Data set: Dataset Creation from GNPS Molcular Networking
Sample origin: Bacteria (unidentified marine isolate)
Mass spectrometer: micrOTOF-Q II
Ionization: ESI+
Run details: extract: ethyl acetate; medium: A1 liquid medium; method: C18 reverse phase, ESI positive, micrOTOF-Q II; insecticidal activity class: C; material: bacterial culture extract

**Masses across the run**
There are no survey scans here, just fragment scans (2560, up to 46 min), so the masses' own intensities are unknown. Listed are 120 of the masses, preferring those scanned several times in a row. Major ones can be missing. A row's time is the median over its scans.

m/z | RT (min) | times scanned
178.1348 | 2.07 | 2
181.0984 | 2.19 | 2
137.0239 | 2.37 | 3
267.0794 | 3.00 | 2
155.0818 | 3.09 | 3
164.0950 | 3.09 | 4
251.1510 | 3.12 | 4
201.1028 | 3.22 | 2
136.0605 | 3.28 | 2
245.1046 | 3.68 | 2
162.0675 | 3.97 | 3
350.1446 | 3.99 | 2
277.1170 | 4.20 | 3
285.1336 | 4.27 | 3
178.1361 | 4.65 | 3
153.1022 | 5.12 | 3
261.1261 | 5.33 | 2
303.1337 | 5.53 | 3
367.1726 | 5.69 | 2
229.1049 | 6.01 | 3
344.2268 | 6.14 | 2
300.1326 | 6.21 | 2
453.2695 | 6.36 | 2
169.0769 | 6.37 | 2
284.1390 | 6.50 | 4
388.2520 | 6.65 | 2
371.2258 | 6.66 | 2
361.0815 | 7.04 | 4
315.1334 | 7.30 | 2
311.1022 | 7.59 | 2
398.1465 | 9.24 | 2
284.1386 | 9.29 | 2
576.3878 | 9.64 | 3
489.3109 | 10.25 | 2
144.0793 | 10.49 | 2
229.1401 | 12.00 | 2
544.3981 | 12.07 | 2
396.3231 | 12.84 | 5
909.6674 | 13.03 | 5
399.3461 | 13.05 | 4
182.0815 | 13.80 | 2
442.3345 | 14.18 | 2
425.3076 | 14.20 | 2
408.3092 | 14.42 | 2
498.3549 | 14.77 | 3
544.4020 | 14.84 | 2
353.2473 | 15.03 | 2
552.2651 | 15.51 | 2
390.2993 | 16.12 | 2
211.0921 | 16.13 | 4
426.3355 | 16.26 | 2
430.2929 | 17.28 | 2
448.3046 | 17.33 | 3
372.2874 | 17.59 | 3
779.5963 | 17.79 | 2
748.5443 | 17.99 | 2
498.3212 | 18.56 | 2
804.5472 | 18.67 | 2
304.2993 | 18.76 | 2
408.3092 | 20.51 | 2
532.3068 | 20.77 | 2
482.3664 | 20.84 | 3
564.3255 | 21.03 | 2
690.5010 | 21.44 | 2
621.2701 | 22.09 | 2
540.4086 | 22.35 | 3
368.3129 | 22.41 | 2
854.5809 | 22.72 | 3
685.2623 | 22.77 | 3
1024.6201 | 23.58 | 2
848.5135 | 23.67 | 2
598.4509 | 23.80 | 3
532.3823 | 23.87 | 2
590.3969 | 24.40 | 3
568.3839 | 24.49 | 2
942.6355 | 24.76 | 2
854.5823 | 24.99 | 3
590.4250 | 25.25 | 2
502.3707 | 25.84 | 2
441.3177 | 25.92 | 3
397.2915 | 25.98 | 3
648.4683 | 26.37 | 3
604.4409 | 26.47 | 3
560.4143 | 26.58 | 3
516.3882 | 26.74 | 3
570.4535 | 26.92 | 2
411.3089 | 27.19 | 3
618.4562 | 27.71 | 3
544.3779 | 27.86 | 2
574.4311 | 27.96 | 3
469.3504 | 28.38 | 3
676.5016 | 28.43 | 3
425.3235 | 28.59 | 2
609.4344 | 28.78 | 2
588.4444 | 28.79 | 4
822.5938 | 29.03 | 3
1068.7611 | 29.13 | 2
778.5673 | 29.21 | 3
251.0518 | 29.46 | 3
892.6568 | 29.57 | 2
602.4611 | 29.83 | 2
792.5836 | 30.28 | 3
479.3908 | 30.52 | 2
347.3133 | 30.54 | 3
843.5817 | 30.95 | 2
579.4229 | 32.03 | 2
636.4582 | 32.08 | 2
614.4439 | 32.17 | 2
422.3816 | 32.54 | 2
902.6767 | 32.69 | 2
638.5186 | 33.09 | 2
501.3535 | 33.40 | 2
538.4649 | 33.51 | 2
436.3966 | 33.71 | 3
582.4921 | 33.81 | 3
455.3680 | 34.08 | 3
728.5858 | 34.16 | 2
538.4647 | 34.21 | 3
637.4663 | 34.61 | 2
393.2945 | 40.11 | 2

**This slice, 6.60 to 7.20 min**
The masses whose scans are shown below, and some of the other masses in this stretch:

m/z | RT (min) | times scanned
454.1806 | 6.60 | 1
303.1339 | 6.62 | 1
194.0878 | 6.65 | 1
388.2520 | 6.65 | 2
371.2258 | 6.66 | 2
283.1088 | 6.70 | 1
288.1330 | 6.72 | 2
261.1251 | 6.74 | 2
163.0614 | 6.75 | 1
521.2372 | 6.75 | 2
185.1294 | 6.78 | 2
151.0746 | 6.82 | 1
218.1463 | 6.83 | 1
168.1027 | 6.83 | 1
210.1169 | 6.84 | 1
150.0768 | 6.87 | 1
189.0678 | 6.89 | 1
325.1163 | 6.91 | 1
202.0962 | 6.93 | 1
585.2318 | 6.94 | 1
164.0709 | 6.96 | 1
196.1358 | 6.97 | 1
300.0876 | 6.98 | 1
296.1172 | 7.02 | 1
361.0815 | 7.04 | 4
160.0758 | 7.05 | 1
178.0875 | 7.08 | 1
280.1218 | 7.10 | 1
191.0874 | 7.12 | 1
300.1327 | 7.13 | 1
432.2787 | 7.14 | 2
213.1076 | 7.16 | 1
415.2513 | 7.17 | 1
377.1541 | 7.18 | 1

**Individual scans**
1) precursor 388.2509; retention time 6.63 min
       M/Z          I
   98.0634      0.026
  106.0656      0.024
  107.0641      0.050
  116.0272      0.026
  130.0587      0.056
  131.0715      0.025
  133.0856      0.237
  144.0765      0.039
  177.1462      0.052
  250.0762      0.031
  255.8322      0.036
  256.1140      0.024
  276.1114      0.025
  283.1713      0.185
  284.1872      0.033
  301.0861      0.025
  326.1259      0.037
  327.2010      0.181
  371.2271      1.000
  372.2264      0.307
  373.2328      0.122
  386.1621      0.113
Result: Likely Octaethylene glycol, OCCOCCOCCOCCOCCOCCOCCOCCO (C16H34O9, [M+NH4]+). A better scan would help confirm this. Confidence 0.78.
Annotated peaks:
- 133.0856 = C6H13O3+ from *CCOCCOCCO
- 177.1462 = C9H21O3+
- 283.1713 = C12H27O7+ from *OCCOCCOCCOCCOCCOCCO
- 327.2010 = C14H31O8+ from *OCCOCCOCCOCCOCCOCCOCCO
- 371.2271 = C16H35O9+ loss of NH3
Ranked candidates for C16H34O9 [M+NH4]+:
- Octaethylene glycol, OCCOCCOCCOCCOCCOCCOCCOCCO 78%
- none of these 22%

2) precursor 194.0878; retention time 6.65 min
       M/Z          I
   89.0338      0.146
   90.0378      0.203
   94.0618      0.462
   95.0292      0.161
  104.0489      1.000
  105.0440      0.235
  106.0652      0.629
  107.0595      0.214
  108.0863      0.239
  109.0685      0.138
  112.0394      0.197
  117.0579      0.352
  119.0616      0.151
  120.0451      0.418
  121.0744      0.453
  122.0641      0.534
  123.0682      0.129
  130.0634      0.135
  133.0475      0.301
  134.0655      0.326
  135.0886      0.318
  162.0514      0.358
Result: Neutral losses: C2H4O2 to 134.0655, C3H2O3 to 108.0863. By mass alone: 112.0394 C5H6NO2+. Formula: undetermined. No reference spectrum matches.

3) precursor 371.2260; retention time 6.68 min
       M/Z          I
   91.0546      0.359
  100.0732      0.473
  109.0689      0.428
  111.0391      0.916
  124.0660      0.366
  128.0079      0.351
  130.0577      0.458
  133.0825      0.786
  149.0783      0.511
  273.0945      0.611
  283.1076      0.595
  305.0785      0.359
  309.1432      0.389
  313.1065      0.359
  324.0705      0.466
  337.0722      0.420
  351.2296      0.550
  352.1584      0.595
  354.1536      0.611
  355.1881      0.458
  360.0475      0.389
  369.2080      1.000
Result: Comes out with scan 1, and the two masses fit one molecule, C16H34O9, as [M+NH4]+ there and [M+H]+ here. The ion is then C16H35O9+.

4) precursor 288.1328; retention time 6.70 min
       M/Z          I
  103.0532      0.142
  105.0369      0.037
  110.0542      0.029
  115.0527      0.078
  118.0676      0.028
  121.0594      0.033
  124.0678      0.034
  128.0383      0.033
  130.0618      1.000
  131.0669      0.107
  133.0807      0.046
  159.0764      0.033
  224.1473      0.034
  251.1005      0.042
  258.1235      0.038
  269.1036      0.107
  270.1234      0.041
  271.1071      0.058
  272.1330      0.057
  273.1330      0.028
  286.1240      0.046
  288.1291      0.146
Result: Ranked ion formulas (unconfirmed): C15H18N3O3+, score 0.51. If right, neutral C15H17N3O3, [M+H]+. Under C15H18N3O3+: fragment formulas: 271.1071 C15H15N2O3+, 270.1234 C15H16N3O2+, 115.0527 C9H7+, 103.0532 C8H7+. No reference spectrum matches.

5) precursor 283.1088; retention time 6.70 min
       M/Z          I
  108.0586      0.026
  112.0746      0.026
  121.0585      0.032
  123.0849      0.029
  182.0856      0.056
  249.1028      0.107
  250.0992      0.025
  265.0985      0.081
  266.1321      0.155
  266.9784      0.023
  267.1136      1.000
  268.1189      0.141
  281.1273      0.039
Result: Tentative composition C14H16N2NaO3+. Another ion of the same compound would help confirm this. Some main peaks are unassigned, so the spectrum may be mixed.

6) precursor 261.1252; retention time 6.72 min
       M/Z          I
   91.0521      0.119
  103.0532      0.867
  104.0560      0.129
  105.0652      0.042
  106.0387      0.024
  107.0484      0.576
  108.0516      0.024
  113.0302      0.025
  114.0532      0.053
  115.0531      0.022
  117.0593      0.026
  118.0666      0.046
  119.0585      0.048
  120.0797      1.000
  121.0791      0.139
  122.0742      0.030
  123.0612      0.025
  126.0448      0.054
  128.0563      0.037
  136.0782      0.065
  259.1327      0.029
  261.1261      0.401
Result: Ion C14H17N2O3+, likely [M+H]+ of C14H16N2O3; structure open. Confidence 0.76.
Annotated peaks:
- 91.0521 = C7H7+
- 103.0532 = C8H7+
- 105.0652 = C3H9N2O2+
- 107.0484 = C7H7O+
- 114.0532 = C5H8NO2+
- 119.0585 = C7H7N2+
- 120.0797 = C8H10N+

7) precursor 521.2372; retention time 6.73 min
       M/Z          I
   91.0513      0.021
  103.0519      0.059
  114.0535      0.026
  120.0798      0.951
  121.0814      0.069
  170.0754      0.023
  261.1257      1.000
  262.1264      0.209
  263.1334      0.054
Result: Ion formula C28H33N4O6+; adduct and structure open. Confidence 0.98. Likely class: Carboxylic acids and derivatives.
Annotated peaks:
- 103.0519 = C8H7+
- 120.0798 = C8H10N+
- 261.1257 = C19H17O+
- 263.1334 = C9H19N4O5+

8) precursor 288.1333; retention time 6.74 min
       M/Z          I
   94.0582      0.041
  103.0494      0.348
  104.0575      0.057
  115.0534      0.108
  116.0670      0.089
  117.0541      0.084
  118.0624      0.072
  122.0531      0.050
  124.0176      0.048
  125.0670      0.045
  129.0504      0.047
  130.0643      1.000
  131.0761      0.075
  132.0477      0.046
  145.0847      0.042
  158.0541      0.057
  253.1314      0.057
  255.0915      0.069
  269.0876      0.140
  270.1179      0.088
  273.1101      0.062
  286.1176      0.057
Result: Ranked ion formulas (unconfirmed): C15H18N3O3+, score 0.28. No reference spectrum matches.

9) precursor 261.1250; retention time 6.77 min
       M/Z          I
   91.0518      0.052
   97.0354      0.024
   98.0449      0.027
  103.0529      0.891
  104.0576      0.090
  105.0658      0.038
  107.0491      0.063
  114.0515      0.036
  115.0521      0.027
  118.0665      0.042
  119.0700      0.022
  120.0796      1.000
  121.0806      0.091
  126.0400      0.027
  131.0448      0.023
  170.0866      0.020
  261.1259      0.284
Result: Ion C14H17N2O3+, likely [M+H]+ of C14H16N2O3; structure open. Confidence 0.78.
Annotated peaks:
- 103.0529 = C8H7+
- 107.0491 = C7H7O+
- 120.0796 = C8H10N+

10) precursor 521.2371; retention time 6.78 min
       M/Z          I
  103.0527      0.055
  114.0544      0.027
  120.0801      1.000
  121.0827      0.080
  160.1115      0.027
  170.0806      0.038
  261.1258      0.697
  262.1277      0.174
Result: Ion formula C28H33N4O6+; adduct and structure open. Confidence 0.98. Likely class: Carboxylic acids and derivatives.
Annotated peaks:
- 103.0527 = C8H7+
- 120.0801 = C8H10N+
- 261.1258 = C19H17O+

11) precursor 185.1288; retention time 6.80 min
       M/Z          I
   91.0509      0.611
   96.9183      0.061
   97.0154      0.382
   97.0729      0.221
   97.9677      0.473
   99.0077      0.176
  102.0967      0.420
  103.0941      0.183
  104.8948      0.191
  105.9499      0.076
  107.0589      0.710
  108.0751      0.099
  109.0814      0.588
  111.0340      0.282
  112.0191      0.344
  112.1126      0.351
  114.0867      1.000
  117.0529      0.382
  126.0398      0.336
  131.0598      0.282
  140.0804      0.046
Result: Tentative composition C9H17N2O2+. Another ion of the same compound would help confirm this. Some main peaks are unassigned, so the spectrum may be mixed.

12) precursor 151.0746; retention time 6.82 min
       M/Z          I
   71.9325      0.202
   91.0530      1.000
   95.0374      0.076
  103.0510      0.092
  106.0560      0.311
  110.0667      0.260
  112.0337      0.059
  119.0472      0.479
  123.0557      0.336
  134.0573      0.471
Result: Ion C9H11O2+, likely [M+H]+ of C9H10O2; structure open. Some main peaks are unassigned, so the spectrum may be mixed.

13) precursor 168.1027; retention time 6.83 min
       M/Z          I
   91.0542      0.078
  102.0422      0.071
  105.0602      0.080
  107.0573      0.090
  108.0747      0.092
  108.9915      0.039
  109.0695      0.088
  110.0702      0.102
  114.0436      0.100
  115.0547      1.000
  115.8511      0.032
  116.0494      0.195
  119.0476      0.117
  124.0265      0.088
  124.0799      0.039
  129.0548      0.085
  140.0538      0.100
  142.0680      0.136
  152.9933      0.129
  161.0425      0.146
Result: Tentative composition C9H14NO2+. Confidence 0.79.
Annotated peaks:
- 91.0542 = C7H7+ loss of C2H7NO2
- 115.0547 = C9H7+ loss of 2 H2O + NH3
- 116.0494 = C8H6N+
- 119.0476 = C8H7O+
Ranked candidates for C9H13NO2 [M+H]+:
- Deoxyepinephrine, CNCCc1ccc(O)c(O)c1 16%
- none of these 84%

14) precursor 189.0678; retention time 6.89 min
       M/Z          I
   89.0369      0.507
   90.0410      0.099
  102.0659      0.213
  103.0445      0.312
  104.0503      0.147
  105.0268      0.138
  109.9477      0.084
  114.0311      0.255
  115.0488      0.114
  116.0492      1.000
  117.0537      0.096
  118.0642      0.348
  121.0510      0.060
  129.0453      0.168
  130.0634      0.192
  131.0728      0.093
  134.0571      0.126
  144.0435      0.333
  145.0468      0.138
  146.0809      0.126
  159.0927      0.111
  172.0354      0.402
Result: Ion C10H9N2O2+, likely [M+H]+ of C10H8N2O2; structure open. A better scan would help confirm this. Confidence 0.86.
Annotated peaks:
- 89.0369 = C7H5+
- 116.0492 = C8H6N+ loss of C2H3NO2
- 118.0642 = C8H8N+ loss of C2HNO2
- 129.0453 = C8H5N2+ loss of C2H4O2
- 130.0634 = C9H8N+ loss of CHNO2
- 144.0435 = C9H6NO+ loss of CH3NO

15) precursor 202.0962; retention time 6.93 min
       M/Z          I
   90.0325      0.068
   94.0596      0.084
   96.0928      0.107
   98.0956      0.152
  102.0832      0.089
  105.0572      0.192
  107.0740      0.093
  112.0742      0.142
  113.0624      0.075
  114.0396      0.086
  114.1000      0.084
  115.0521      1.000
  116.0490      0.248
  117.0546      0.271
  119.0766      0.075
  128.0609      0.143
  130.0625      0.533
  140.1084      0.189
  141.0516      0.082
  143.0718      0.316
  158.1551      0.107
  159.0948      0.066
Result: By mass alone: 98.0956 C6H12N+. Formula: undetermined. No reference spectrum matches.

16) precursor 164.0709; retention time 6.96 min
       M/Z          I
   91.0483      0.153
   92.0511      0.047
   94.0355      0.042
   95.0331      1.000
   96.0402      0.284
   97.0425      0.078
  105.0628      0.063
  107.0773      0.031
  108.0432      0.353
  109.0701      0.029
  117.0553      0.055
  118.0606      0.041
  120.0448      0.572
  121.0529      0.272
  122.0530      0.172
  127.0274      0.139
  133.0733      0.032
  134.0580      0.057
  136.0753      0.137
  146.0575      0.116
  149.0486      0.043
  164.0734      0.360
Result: Ion C9H10NO2+, likely [M+H]+ of C9H9NO2; structure open.

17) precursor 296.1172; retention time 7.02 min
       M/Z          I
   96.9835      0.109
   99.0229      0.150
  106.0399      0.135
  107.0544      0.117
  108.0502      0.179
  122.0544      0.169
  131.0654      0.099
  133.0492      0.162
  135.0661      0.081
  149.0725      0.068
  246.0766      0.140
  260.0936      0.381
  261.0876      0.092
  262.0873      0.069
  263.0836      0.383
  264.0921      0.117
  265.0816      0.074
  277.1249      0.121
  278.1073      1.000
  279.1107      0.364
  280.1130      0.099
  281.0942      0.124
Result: Neutral losses: H2O to 278.1073, 2 H2O to 260.0936. Formula: undetermined. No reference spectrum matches.

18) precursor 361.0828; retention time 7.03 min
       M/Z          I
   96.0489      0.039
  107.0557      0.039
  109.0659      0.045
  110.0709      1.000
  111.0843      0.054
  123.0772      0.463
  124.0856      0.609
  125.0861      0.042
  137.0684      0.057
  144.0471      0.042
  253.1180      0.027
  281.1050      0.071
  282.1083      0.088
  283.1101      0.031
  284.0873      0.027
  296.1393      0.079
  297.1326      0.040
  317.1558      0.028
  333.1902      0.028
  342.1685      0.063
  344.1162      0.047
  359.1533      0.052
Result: Ranked ion formulas (unconfirmed): C12H17N4O7S+, score 0.10. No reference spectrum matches.

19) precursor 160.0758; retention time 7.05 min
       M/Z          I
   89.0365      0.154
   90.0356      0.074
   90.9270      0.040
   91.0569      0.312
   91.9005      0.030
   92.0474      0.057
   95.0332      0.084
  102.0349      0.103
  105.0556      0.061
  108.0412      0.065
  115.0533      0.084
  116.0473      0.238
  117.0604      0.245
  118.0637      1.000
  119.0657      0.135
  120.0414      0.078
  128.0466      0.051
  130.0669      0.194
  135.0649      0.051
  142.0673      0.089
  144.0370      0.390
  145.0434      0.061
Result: Ion C10H10NO+, likely [M+H]+ of C10H9NO; structure open. Confidence 0.97.
Annotated peaks:
- 89.0365 = C7H5+ loss of C3H5NO
- 92.0474 = C6H6N+ loss of C4H4O
- 102.0349 = C7H4N+ loss of C3H6O
- 115.0533 = C9H7+ loss of CH3NO
- 116.0473 = C8H6N+ loss of C2H4O
- 118.0637 = C8H8N+ loss of C2H2O

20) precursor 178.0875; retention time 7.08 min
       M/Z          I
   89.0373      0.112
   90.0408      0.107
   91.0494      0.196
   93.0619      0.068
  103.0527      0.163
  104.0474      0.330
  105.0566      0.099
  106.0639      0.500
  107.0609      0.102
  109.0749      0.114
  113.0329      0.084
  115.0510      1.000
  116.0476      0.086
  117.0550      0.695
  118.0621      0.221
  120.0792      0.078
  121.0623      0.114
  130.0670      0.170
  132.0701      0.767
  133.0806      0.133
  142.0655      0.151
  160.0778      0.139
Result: Ion C10H12NO2+, likely [M+H]+ of C10H11NO2; structure open. Some main peaks are unassigned, so the spectrum may be mixed.

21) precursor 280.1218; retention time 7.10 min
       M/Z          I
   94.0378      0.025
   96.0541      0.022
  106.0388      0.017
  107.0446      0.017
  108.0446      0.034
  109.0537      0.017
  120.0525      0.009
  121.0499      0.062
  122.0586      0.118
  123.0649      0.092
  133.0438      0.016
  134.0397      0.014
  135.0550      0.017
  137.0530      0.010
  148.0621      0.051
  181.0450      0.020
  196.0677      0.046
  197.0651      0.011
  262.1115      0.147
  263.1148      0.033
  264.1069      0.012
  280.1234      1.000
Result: Ion C12H18N5OS+, likely [M+H]+ of C12H17N5OS; structure open. Confidence 0.73.
Annotated peaks:
- 94.0378 = C4H4N3+
- 96.0541 = C4H6N3+
- 106.0388 = C5H4N3+
- 108.0446 = C6H6NO+
- 121.0499 = C5H5N4+
- 122.0586 = C7H8NO+
- 123.0649 = C5H7N4+
- 133.0438 = C4H9N2OS+
- 135.0550 = C7H7N2O+
- 148.0621 = C6H6N5+
- 262.1115 = C12H16N5S+ loss of H2O
- 280.1234 = C12H18N5OS+ precursor
Ranked candidates for C12H17N5OS [M+H]+:
- CSc1nc(NCC=C(C)CO)c2c(ncn2C)n1 13%
- none of these 87%

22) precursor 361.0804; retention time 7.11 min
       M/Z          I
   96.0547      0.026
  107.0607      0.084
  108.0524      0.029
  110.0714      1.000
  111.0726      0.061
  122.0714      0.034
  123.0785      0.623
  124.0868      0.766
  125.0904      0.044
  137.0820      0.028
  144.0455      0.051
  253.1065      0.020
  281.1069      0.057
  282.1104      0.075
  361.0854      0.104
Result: Ranked ion formulas (unconfirmed): C12H17N4O7S+, score 0.11. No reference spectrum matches.

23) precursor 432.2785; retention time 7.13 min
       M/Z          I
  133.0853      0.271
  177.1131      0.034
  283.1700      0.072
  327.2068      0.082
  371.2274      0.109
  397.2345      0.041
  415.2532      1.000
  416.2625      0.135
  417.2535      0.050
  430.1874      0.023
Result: Likely Nonaethylene glycol, OCCOCCOCCOCCOCCOCCOCCOCCOCCO (C18H38O10, [M+NH4]+). Confidence 0.84. Likely class: Organooxygen compounds.
Annotated peaks:
- 133.0853 = C6H13O3+ from *CCOCCOCCO
- 371.2274 = C16H35O9+ from *OCCOCCOCCOCCOCCOCCOCCOCCO
- 415.2532 = C18H39O10+ loss of NH3
Ranked candidates for C18H38O10 [M+NH4]+:
- Nonaethylene glycol, OCCOCCOCCOCCOCCOCCOCCOCCOCCO 84%
- none of these 16%

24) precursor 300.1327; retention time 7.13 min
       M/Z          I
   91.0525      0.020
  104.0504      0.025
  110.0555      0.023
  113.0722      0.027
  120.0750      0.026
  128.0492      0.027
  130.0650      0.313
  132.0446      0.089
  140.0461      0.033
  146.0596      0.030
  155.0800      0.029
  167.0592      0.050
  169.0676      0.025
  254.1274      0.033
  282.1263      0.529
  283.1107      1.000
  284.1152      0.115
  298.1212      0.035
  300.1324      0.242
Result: Ion formula C16H18N3O3+; adduct and structure open. A better scan would help confirm this.

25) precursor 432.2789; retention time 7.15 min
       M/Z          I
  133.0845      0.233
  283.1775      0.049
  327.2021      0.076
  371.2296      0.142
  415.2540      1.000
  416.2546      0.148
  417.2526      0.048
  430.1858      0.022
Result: [M+NH4]+ of C18H38O10; best candidate, uncertain: Nonaethylene glycol, OCCOCCOCCOCCOCCOCCOCCOCCOCCO. Confidence 0.64.
Annotated peaks:
- 133.0845 = C6H13O3+
- 371.2296 = C16H35O9+ loss of C2H7NO
- 415.2540 = C18H39O10+ loss of NH3
Ranked candidates for C18H38O10 [M+NH4]+:
- Nonaethylene glycol, OCCOCCOCCOCCOCCOCCOCCOCCOCCO 64%
- none of these 36%

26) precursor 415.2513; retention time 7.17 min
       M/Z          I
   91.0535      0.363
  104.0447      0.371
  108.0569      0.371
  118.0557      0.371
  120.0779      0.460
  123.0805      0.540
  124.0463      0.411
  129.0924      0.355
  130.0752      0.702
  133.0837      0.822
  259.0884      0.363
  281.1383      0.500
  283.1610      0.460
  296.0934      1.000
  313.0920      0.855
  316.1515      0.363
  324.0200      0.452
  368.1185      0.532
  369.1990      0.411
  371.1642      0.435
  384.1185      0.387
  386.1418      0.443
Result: Comes out with scan 23, and the two masses fit one molecule, C18H38O10, as [M+NH4]+ there and [M+H]+ here. So this ion is probably C18H39O10+.

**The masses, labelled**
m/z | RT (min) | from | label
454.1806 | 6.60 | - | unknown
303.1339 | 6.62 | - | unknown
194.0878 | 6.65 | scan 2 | unknown
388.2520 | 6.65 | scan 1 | likely Octaethylene glycol, C16H34O9 [M+NH4]+, usually a lab contaminant
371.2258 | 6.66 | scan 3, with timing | probably [M+H]+ of the molecule that gives 388.2520 (likely Octaethylene glycol), usually a lab contaminant
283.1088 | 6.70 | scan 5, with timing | probably [M+Na]+ of the molecule that gives 261.1251 (C14H16N2O3)
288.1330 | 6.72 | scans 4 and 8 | unknown
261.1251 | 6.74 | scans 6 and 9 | probably C14H16N2O3 [M+H]+
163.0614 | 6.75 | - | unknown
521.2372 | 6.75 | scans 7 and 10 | C28H33N4O6+
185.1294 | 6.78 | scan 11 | tentatively C9H17N2O2+ (the spectrum may be mixed)
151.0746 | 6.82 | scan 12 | probably C9H10O2 [M+H]+ (the spectrum may be mixed)
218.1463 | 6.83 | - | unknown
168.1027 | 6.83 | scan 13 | tentatively C9H14NO2+
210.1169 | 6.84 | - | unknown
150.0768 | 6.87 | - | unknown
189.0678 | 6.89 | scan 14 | probably C10H8N2O2 [M+H]+
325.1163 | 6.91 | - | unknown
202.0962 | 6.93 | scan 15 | unknown
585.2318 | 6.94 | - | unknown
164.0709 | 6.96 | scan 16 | probably C9H9NO2 [M+H]+
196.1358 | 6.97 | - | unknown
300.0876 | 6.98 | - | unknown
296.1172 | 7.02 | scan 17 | unknown
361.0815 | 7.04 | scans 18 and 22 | unknown
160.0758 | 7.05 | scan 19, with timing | probably [M+H-H2O]+ of the molecule that gives 178.0875 (C10H11NO2)
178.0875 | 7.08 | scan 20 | probably C10H11NO2 [M+H]+ (the spectrum may be mixed)
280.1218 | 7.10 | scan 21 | probably C12H17N5OS [M+H]+
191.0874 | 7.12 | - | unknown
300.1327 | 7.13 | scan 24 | probably C16H18N3O3+
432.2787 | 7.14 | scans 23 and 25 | likely Nonaethylene glycol, C18H38O10 [M+NH4]+, usually a lab contaminant
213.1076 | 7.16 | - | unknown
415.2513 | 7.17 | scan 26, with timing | probably [M+H]+ of the molecule that gives 432.2787 (likely Nonaethylene glycol), usually a lab contaminant
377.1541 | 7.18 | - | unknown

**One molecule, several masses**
- At 6.65 min, 2 masses probably come from one molecule, likely Octaethylene glycol (C16H34O9), usually a lab contaminant: 388.2520 [M+NH4]+ and 371.2258 [M+H]+.
- At 6.74 min, 2 masses probably come from one molecule, C14H16N2O3: 261.1251 [M+H]+ and 283.1088 [M+Na]+.
- At 7.08 min, 2 masses probably come from one molecule, C10H11NO2: 178.0875 [M+H]+ and 160.0758 [M+H-H2O]+.
- At 7.14 min, 2 masses probably come from one molecule, likely Nonaethylene glycol (C18H38O10), usually a lab contaminant: 432.2787 [M+NH4]+ and 415.2513 [M+H]+.